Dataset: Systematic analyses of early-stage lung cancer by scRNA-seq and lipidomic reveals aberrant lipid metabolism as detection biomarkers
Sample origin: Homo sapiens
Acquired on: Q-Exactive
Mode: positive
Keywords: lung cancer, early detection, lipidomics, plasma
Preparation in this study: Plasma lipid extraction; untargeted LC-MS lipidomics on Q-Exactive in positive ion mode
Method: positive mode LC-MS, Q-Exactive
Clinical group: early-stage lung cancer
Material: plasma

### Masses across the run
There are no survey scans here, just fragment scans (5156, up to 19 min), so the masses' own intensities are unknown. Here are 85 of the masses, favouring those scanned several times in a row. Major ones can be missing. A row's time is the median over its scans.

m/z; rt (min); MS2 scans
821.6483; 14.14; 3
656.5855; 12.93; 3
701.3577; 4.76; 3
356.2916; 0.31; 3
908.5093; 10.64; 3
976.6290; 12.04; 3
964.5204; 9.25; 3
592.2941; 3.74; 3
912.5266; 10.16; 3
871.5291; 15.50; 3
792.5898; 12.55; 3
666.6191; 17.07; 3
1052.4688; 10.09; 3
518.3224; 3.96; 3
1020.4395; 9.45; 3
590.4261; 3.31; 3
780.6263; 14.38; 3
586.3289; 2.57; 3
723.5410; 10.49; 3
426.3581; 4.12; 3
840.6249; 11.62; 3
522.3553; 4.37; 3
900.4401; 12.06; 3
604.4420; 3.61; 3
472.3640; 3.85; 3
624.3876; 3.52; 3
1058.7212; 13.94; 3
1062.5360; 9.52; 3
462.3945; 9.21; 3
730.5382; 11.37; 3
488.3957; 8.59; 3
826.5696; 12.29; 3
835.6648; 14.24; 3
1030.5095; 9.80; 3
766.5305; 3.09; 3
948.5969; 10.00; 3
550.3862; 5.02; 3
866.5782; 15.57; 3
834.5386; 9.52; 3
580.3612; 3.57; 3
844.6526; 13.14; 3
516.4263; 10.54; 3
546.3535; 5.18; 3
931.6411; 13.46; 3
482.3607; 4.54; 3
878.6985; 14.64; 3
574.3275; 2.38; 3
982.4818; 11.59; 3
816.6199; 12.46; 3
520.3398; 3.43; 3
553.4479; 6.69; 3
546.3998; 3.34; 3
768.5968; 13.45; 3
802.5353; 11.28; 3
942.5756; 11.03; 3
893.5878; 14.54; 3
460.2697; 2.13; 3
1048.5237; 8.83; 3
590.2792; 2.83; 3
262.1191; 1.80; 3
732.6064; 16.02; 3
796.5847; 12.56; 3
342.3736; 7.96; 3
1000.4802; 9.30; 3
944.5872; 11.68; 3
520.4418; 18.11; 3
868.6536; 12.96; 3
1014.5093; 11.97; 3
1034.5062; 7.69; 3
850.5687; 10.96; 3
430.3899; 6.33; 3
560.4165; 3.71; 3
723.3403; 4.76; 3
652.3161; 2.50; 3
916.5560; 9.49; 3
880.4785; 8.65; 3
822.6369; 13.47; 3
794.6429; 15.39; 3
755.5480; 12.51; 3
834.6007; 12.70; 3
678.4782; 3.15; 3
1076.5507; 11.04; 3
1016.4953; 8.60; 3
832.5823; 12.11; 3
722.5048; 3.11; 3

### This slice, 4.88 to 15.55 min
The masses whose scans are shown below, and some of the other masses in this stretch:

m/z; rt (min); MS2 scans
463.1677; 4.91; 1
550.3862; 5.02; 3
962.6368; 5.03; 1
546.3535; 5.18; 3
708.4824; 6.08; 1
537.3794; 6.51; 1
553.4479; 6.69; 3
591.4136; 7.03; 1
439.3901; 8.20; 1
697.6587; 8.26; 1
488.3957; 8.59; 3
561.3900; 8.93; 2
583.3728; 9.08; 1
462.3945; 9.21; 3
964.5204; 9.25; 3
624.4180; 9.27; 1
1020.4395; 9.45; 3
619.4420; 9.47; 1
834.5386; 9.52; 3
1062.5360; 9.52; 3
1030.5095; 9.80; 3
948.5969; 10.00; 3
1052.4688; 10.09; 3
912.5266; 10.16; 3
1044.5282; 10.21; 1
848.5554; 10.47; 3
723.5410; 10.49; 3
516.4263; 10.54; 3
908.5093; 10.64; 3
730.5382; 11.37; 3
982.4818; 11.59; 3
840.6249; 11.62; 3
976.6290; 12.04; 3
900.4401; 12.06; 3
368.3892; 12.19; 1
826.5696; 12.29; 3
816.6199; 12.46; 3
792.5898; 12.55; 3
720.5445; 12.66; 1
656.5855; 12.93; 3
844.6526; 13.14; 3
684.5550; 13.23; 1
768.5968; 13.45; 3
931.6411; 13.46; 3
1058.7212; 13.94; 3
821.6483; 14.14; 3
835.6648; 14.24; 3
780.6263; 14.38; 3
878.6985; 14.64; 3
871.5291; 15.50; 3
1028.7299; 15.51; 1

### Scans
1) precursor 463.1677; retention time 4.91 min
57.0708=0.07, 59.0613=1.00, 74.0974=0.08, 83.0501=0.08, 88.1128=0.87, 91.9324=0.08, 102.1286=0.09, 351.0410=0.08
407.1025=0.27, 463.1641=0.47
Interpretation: Fragments with one fitting formula: 102.1286 C6H16N+, 88.1128 C5H14N+, 83.0501 C5H7O+, 74.0974 C4H12N+, 59.0613 C2H7N2+, 57.0708 C4H9+.

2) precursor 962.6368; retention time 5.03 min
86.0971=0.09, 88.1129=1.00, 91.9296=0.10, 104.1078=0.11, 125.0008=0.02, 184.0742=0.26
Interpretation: Fragments with one fitting formula: 104.1078 C5H14NO+, 88.1129 C5H14N+, 86.0971 C5H12N+.

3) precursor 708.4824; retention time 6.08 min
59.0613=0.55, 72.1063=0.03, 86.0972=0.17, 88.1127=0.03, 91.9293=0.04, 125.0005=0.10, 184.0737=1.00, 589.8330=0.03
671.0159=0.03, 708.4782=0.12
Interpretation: Ion formula C36H71NO10P+; adduct and structure open. Class: Glycerophospholipids.
Assigned peaks: m/z 86.0972 C5H12N+; m/z 125.0005 C2H6O4P+; m/z 708.4782 C36H71NO10P+ precursor

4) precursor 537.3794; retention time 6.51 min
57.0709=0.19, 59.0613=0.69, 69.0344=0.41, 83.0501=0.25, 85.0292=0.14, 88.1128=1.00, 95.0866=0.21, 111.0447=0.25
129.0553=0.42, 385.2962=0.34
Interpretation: Fragments with one fitting formula: 95.0866 C7H11+, 88.1128 C5H14N+, 85.0292 C4H5O2+, 83.0501 C5H7O+, 69.0344 C4H5O+, 59.0613 C2H7N2+, 57.0709 C4H9+.

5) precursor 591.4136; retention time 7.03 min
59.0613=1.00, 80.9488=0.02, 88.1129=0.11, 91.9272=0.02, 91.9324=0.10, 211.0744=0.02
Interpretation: Fragments with one fitting formula: 88.1129 C5H14N+, 59.0613 C2H7N2+.

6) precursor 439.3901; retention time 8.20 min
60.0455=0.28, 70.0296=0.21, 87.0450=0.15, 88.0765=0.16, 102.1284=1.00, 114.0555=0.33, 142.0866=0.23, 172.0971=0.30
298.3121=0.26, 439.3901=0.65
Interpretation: Formula C26H50N2O3 ([M+H]+), rings plus double bonds: 3. No structure assigned.
Assigned peaks: m/z 60.0455 C2H6NO+; m/z 70.0296 C3H4NO+; m/z 87.0450 C4H7O2+; m/z 88.0765 C4H10NO+; m/z 102.1284 C6H16N+; m/z 114.0555 C5H8NO2+; m/z 142.0866 C7H12NO2+; m/z 172.0971 C8H14NO3+; m/z 298.3121 C19H40NO+; m/z 439.3901 C26H51N2O3+ precursor

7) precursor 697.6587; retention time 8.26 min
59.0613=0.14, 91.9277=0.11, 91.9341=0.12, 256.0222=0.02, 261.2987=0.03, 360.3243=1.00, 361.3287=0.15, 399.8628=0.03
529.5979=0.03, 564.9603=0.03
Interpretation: Ion formula C44H86N2NaO2+; adduct and structure open. Another ion of the same compound would help confirm this.
Assigned peaks: m/z 59.0613 C2H7N2+; m/z 360.3243 C22H43NNaO+

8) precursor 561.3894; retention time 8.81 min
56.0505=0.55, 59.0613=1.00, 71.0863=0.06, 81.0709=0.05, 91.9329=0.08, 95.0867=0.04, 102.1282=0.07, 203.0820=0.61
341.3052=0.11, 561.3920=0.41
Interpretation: Fragments with one fitting formula: 102.1282 C6H16N+, 71.0863 C5H11+, 59.0613 C2H7N2+, 56.0505 C3H6N+. Ranked ion formulas (unconfirmed): C32H53N2O6+ 0.21.

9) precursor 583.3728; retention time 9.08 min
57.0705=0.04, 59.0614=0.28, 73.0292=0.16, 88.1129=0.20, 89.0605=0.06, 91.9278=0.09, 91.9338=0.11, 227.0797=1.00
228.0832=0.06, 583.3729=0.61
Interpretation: Fragments with one fitting formula: 89.0605 C4H9O2+, 88.1129 C5H14N+, 73.0292 C3H5O2+, 59.0614 C2H7N2+.

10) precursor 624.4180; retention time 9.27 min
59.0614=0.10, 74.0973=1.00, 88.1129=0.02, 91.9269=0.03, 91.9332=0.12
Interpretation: Fragments with one fitting formula: 74.0973 C4H12N+, 59.0614 C2H7N2+.

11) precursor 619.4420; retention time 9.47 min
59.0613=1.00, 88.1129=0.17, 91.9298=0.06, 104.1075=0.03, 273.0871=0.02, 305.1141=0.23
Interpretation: Fragments with one fitting formula: 88.1129 C5H14N+, 59.0613 C2H7N2+.

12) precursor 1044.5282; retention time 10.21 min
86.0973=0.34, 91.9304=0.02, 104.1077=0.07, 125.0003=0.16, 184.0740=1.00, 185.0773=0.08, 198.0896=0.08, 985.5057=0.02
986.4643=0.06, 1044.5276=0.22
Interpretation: Fragments with one fitting formula: 104.1077 C5H14NO+, 86.0973 C5H12N+.

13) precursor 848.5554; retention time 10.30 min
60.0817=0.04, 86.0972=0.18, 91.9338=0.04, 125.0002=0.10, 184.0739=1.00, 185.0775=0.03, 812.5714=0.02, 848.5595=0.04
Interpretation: Lipid PC 38:4 (C46H84NO8P, [M+K]+); chains and positions are not fixed. Another ion of the same compound would help confirm this.
Assigned peaks: m/z 86.0972 C5H12N+; m/z 848.5595 C46H84KNO8P+ precursor

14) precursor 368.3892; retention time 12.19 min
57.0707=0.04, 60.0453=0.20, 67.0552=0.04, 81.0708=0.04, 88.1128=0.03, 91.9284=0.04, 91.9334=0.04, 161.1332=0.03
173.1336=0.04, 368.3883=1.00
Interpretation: C24H50NO+; most likely C24H49NO as [M+H]+. No structure assigned.
Assigned peaks: m/z 57.0707 C4H9+; m/z 60.0453 C2H6NO+; m/z 67.0552 C5H7+; m/z 81.0708 C6H9+; m/z 88.1128 C5H14N+; m/z 368.3883 C24H50NO+ precursor
Possible structures for C24H49NO [M+H]+ (probability): N-docosylacetamide, CCCCCCCCCCCCCCCCCCCCCCNC(C)=O: 0.54; none of these: 0.46

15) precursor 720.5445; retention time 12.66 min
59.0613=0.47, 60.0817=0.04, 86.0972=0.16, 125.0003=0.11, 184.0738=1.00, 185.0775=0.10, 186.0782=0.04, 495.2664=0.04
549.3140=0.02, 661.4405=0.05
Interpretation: Fragments with one fitting formula: 86.0972 C5H12N+, 59.0613 C2H7N2+.

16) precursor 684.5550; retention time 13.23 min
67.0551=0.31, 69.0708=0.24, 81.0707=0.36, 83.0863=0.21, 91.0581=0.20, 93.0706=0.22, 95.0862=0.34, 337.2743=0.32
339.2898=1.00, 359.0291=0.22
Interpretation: Level 3: DG 40:7 | C43H70O5 | [M+NH4]+.
Assigned peaks: m/z 67.0551 C5H7+; m/z 69.0708 C5H9+; m/z 81.0707 C6H9+; m/z 83.0863 C6H11+; m/z 93.0706 C7H9+; m/z 95.0862 C7H11+; m/z 337.2743 C21H37O3+; m/z 339.2898 C21H39O3+

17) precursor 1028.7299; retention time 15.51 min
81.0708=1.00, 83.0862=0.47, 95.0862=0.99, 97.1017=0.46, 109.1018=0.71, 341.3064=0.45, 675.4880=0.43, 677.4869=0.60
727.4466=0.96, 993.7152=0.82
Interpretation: Fragments with one fitting formula: 109.1018 C8H13+, 97.1017 C7H13+, 95.0862 C7H11+, 83.0862 C6H11+, 81.0708 C6H9+.

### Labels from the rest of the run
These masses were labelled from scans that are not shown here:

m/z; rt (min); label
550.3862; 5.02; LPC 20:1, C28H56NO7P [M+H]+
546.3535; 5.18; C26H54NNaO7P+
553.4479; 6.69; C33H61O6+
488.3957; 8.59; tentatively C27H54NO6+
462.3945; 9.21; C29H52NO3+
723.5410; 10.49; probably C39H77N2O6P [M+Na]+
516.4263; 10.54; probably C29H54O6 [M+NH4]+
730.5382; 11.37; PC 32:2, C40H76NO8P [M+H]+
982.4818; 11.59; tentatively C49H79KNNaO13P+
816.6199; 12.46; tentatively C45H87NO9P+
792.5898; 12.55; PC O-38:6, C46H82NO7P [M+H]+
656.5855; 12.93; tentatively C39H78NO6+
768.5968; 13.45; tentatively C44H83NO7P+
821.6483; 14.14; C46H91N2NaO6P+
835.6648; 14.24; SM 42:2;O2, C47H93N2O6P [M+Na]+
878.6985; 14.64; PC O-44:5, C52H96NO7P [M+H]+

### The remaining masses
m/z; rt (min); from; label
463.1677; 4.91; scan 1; no label
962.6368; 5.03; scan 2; no label
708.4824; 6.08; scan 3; C36H71NO10P+
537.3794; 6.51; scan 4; no label
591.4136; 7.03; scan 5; no label
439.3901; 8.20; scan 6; probably C26H50N2O3 [M+H]+
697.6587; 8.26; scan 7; probably C44H86N2NaO2+
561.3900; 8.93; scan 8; no label
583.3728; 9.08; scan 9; no label
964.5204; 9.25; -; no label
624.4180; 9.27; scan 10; no label
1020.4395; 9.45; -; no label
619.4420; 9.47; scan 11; no label
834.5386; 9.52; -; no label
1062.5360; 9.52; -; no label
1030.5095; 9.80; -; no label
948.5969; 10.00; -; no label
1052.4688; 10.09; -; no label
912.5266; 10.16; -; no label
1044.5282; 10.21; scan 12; no label
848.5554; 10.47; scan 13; likely PC 38:4, C46H84NO8P [M+K]+
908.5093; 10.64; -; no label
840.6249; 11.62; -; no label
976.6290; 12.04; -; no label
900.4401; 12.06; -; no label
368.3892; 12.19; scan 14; probably C24H49NO [M+H]+
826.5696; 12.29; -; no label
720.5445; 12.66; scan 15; no label
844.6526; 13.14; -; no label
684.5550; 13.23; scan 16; DG 40:7, C43H70O5 [M+NH4]+
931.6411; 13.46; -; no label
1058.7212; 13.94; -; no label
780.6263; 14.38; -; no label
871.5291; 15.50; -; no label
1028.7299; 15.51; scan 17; no label